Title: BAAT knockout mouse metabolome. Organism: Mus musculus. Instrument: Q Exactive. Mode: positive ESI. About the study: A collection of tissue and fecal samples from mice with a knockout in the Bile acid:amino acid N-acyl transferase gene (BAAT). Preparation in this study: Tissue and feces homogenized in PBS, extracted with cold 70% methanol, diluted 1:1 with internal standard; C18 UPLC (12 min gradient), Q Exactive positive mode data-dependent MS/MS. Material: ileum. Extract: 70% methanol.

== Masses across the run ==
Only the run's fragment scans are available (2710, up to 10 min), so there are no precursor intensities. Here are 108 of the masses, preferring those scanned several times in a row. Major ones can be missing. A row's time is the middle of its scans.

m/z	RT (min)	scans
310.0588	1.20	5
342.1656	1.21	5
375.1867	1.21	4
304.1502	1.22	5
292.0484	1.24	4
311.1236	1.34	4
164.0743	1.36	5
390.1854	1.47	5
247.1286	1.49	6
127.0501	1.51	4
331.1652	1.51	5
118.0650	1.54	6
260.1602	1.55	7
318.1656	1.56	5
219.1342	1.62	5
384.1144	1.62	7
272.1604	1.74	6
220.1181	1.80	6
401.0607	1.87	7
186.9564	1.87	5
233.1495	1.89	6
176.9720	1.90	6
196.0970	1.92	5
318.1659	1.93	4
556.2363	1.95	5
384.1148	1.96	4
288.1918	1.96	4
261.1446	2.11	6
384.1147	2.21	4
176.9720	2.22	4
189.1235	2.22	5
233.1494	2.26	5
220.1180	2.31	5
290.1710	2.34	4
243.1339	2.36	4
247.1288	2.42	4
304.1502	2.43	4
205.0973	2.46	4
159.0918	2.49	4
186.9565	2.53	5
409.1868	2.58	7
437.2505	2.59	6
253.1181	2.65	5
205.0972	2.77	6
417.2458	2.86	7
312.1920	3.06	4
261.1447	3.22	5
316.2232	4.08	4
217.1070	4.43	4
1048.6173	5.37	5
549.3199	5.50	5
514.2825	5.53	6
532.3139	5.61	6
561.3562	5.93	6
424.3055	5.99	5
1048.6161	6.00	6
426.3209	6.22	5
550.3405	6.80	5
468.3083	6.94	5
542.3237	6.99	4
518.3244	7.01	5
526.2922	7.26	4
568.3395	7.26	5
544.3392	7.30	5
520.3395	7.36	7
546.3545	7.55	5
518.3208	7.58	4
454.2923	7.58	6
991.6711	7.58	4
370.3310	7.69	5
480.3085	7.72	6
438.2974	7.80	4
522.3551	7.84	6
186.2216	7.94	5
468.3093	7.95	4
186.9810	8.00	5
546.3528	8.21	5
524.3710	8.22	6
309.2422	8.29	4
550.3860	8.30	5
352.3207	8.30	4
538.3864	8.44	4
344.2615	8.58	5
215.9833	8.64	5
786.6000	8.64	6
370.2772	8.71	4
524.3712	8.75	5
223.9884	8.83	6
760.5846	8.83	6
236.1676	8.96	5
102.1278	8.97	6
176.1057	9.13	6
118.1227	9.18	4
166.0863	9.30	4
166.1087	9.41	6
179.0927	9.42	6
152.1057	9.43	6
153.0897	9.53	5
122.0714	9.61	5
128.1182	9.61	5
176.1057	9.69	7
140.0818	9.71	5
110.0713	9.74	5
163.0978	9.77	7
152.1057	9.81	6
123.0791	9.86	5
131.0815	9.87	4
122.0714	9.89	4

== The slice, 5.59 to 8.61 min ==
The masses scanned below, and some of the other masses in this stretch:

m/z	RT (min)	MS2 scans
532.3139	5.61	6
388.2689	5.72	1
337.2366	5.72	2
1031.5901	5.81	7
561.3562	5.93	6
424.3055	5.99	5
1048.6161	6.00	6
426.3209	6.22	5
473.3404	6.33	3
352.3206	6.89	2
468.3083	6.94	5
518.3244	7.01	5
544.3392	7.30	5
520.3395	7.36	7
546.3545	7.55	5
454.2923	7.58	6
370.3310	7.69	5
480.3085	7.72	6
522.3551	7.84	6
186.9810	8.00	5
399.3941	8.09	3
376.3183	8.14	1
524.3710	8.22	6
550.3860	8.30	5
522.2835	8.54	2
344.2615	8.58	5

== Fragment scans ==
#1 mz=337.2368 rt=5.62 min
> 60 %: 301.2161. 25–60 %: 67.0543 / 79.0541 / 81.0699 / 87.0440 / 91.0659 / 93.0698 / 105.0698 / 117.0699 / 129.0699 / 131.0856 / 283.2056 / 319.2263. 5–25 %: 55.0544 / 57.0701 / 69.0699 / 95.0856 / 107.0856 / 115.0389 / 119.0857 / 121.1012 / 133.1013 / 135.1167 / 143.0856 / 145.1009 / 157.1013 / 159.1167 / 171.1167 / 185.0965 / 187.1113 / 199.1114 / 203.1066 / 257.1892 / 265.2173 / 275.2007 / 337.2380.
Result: The ion is C20H33O4+.
Assigned peaks: 55.0544: C4H7+; 57.0701: C4H9+; 67.0543: C5H7+; 69.0699: C5H9+; 79.0541: C6H7+; 81.0699: C6H9+; 87.0440: C4H7O2+; 93.0698: C7H9+; 95.0856: C7H11+; 105.0698: C8H9+; 107.0856: C8H11+; 115.0389: C5H7O3+; 117.0699: C9H9+; 119.0857: C9H11+; 121.1012: C9H13+; 129.0699: C10H9+; 131.0856: C10H11+; 133.1013: C10H13+; 135.1167: C10H15+; 143.0856: C11H11+; 145.1009: C11H13+; 157.1013: C12H13+; 159.1167: C12H15+; 171.1167: C13H15+; 185.0965: C13H13O+; 257.1892: C18H25O+; 275.2007: C18H27O2+; 283.2056: C20H27O+; 301.2161: C20H29O2+; 319.2263: C20H31O3+; 337.2380: precursor

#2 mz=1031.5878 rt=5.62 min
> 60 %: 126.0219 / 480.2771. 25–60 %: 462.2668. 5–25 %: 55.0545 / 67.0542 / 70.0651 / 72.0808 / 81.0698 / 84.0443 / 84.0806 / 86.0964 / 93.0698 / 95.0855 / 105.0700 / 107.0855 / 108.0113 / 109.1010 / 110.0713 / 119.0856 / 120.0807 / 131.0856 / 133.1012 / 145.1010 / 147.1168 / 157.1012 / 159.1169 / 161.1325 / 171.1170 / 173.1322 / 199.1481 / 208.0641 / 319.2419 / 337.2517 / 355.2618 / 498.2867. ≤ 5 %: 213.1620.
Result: The ion is C52H91N2O14S2+. Likely class: Steroids and steroid derivatives.
Assigned peaks: 55.0545: C4H7+; 67.0542: C5H7+; 70.0651: C4H8N+; 72.0808: C4H10N+; 81.0698: C6H9+; 84.0443: C4H6NO+; 84.0806: C5H10N+; 86.0964: C5H12N+; 93.0698: C7H9+; 95.0855: C7H11+; 105.0700: C8H9+; 107.0855: C8H11+; 108.0113: C2H6NO2S+; 109.1010: C8H13+; 119.0856: C9H11+; 120.0807: C8H10N+; 126.0219: C2H8NO3S+; 131.0856: C10H11+; 133.1012: C10H13+; 145.1010: C11H13+; 147.1168: C11H15+; 157.1012: C12H13+; 159.1169: C12H15+; 161.1325: C12H17+; 171.1170: C13H15+; 173.1322: C13H17+; 199.1481: C15H19+; 208.0641: C7H14NO4S+; 355.2618: C24H35O2+; 462.2668: C26H40NO4S+; 480.2771: C26H42NO5S+

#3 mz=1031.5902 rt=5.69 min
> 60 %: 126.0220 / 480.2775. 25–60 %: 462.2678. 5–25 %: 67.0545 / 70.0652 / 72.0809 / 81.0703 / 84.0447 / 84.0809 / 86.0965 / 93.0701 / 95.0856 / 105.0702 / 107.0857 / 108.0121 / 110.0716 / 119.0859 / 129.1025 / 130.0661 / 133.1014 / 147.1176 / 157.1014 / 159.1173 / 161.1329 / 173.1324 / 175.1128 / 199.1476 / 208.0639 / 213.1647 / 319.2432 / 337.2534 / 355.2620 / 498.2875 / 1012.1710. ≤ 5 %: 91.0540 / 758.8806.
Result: The ion is C52H91N2O14S2+. Likely class: Steroids and steroid derivatives.
Assigned peaks: 67.0545: C5H7+; 70.0652: C4H8N+; 72.0809: C4H10N+; 81.0703: C6H9+; 84.0447: C4H6NO+; 84.0809: C5H10N+; 86.0965: C5H12N+; 91.0540: C7H7+; 93.0701: C7H9+; 95.0856: C7H11+; 105.0702: C8H9+; 107.0857: C8H11+; 108.0121: C2H6NO2S+; 119.0859: C9H11+; 126.0220: C2H8NO3S+; 129.1025: C6H13N2O+; 133.1014: C10H13+; 147.1176: C11H15+; 157.1014: C12H13+; 159.1173: C12H15+; 161.1329: C12H17+; 173.1324: C13H17+; 199.1476: C15H19+; 208.0639: C7H14NO4S+; 337.2534: C24H33O+; 355.2620: C24H35O2+; 462.2678: C26H40NO4S+; 480.2775: C26H42NO5S+

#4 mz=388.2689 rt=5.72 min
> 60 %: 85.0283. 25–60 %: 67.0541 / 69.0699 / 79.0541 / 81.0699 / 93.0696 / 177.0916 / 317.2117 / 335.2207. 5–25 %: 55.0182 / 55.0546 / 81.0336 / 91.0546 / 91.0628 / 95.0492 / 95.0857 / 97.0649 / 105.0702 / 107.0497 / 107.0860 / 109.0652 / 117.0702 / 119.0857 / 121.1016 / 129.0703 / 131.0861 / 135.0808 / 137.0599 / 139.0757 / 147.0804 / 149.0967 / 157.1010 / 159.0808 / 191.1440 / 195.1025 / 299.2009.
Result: acylcarnitine; CAR 13:1;O2; C20H37NO6; [M+H]+.
Assigned peaks: 55.0182: C3H3O+; 55.0546: C4H7+; 67.0541: C5H7+; 69.0699: C5H9+; 79.0541: C6H7+; 81.0336: C5H5O+; 81.0699: C6H9+; 85.0283: C4H5O2+; 91.0546: C7H7+; 93.0696: C7H9+; 95.0492: C6H7O+; 95.0857: C7H11+; 97.0649: C6H9O+; 105.0702: C8H9+; 107.0497: C7H7O+; 107.0860: C8H11+; 109.0652: C7H9O+; 117.0702: C9H9+; 119.0857: C9H11+; 121.1016: C9H13+; 129.0703: C10H9+; 131.0861: C10H11+; 135.0808: C9H11O+; 137.0599: C8H9O2+; 139.0757: C8H11O2+; 147.0804: C10H11O+; 149.0967: C10H13O+; 157.1010: C12H13+; 159.0808: C11H11O+; 177.0916: C11H13O2+; 195.1025: C11H15O3+; 299.2009: C20H27O2+; 317.2117: C20H29O3+; 335.2207: C20H31O4+

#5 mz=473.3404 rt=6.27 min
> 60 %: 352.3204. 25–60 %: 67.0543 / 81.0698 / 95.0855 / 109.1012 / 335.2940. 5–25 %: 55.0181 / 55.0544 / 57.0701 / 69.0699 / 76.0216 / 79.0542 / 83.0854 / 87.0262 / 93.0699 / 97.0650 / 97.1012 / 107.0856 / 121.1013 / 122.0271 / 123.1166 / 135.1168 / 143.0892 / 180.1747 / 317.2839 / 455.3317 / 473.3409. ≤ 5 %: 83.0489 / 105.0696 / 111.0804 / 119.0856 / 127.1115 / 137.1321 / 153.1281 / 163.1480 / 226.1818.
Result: Formula candidates: C25H49N2O4S+, score 0.36. Small ions: 135.1168 C10H15+, 123.1166 C9H15+, 121.1013 C9H13+, 109.1012 C8H13+, 107.0856 C8H11+, 97.1012 C7H13+, 97.0650 C6H9O+, 95.0855 C7H11+, 93.0699 C7H9+, 83.0854 C6H11+, 81.0698 C6H9+, 79.0542 C6H7+, 69.0699 C5H9+, 67.0543 C5H7+, 57.0701 C4H9+, 55.0544 C4H7+, 55.0181 C3H3O+.

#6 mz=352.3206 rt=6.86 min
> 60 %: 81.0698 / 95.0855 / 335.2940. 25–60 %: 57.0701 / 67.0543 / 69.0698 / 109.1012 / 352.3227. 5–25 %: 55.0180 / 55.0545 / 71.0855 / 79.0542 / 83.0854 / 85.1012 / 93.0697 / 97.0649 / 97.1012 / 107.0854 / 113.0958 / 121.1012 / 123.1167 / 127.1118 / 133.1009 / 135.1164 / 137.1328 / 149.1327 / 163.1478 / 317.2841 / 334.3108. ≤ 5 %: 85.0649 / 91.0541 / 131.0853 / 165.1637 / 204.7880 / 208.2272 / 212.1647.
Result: Tentatively the lipid FA 22:3 (C22H38O2, [M+NH4]+).
Assigned peaks: 55.0180: C3H3O+; 55.0545: C4H7+; 57.0701: C4H9+; 67.0543: C5H7+; 69.0698: C5H9+; 71.0855: C5H11+; 79.0542: C6H7+; 81.0698: C6H9+; 83.0854: C6H11+; 85.0649: C5H9O+; 85.1012: C6H13+; 91.0541: C7H7+; 93.0697: C7H9+; 95.0855: C7H11+; 97.0649: C6H9O+; 97.1012: C7H13+; 107.0854: C8H11+; 109.1012: C8H13+; 113.0958: C7H13O+; 121.1012: C9H13+; 123.1167: C9H15+; 127.1118: C8H15O+; 131.0853: C10H11+; 133.1009: C10H13+; 135.1164: C10H15+; 137.1328: C10H17+; 149.1327: C11H17+; 163.1478: C12H19+; 212.1647: C12H22NO2+; 317.2841: C22H37O+; 334.3108: C22H40NO+; 335.2940: C22H39O2+; 352.3227: precursor

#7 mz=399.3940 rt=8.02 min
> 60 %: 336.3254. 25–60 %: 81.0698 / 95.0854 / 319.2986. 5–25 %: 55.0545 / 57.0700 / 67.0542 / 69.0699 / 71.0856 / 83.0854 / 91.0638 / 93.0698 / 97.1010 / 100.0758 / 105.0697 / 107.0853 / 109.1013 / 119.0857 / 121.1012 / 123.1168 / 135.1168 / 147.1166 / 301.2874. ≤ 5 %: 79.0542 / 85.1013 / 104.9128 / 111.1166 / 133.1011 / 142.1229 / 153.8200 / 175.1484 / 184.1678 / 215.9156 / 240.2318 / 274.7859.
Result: Formula candidates: C24H51N2O2+, score 0.52. If right, neutral C24H50N2O2, [M+H]+. Assuming C24H51N2O2+: peaks explained: 336.3254 C22H42NO+, 147.1166 C11H15+, 142.1229 C8H16NO+, 135.1168 C10H15+, 123.1168 C9H15+, 121.1012 C9H13+, 119.0857 C9H11+, 111.1166 C8H15+, 109.1013 C8H13+, 107.0853 C8H11+, 105.0697 C8H9+, 100.0758 C5H10NO+, 97.1010 C7H13+, 95.0854 C7H11+, 93.0698 C7H9+, 85.1013 C6H13+, 83.0854 C6H11+, 81.0698 C6H9+, 71.0856 C5H11+, 69.0699 C5H9+, 67.0542 C5H7+, 57.0700 C4H9+, 55.0545 C4H7+.

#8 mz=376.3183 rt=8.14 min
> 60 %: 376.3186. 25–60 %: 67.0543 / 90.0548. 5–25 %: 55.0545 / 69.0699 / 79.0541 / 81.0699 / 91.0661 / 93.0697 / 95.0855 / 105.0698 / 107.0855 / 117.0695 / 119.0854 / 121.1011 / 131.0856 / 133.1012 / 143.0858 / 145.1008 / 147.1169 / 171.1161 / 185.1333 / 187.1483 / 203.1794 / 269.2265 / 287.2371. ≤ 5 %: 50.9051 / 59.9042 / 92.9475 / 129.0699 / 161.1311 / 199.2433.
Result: Small ions: 147.1169 C11H15+, 145.1008 C11H13+, 143.0858 C11H11+, 133.1012 C10H13+, 131.0856 C10H11+, 129.0699 C10H9+, 121.1011 C9H13+, 119.0854 C9H11+, 117.0695 C9H9+, 107.0855 C8H11+, 105.0698 C8H9+, 95.0855 C7H11+, 93.0697 C7H9+, 90.0548 C3H8NO2+, 81.0699 C6H9+, 79.0541 C6H7+, 69.0699 C5H9+, 67.0543 C5H7+, 55.0545 C4H7+.

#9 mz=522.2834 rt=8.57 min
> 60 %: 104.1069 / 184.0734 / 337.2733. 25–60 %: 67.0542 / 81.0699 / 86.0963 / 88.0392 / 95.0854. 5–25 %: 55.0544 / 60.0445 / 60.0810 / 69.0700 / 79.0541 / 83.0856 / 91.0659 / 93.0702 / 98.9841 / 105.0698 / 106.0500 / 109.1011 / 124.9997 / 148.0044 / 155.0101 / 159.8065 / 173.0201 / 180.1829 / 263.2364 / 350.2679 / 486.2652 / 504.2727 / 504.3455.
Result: Tentatively the lipid LPS 18:2 (C24H44NO9P, [M+H]+). This scan alone may not settle the call.
Assigned peaks: 55.0544: C4H7+; 60.0445: C2H6NO+; 60.0810: C3H10N+; 67.0542: C5H7+; 69.0700: C5H9+; 79.0541: C6H7+; 81.0699: C6H9+; 83.0856: C6H11+; 86.0963: C5H12N+; 88.0392: C3H6NO2+; 93.0702: C7H9+; 95.0854: C7H11+; 98.9841: H4O4P+; 104.1069: C5H14NO+; 105.0698: C8H9+; 106.0500: C3H8NO3+; 109.1011: C8H13+; 124.9997: C2H6O4P+; 155.0101: C3H8O5P+; 173.0201: C3H10O6P+; 184.0734: C5H15NO4P+; 263.2364: C18H31O+; 337.2733: C21H37O3+; 350.2679: C21H36NO3+; 504.2727: C24H43NO8P+

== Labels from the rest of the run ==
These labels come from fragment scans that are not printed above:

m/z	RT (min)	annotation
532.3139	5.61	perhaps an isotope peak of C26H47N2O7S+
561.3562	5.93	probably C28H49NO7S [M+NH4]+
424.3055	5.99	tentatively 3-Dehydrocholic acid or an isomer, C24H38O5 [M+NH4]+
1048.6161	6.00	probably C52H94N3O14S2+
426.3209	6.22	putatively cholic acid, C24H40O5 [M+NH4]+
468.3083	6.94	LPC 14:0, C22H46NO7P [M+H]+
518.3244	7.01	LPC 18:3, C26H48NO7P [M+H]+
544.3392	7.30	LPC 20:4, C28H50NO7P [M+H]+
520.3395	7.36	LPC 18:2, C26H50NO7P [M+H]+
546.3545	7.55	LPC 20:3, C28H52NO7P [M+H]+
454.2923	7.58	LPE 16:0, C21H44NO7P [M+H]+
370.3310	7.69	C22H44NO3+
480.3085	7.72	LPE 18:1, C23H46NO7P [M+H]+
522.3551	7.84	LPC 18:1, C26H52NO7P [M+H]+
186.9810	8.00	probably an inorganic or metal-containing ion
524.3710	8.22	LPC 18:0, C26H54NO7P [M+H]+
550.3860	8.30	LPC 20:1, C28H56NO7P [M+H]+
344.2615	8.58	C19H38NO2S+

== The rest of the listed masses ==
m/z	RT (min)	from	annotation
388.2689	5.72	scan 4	CAR 13:1;O2, C20H37NO6 [M+H]+
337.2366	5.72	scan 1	C20H33O4+
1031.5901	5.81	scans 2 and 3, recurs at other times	C52H91N2O14S2+ (perhaps background, or a peak's tail)
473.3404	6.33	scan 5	not assigned
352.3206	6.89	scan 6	tentatively FA 22:3, C22H38O2 [M+NH4]+
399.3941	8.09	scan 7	not assigned
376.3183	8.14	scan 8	not assigned
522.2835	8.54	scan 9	tentatively LPS 18:2, C24H44NO9P [M+H]+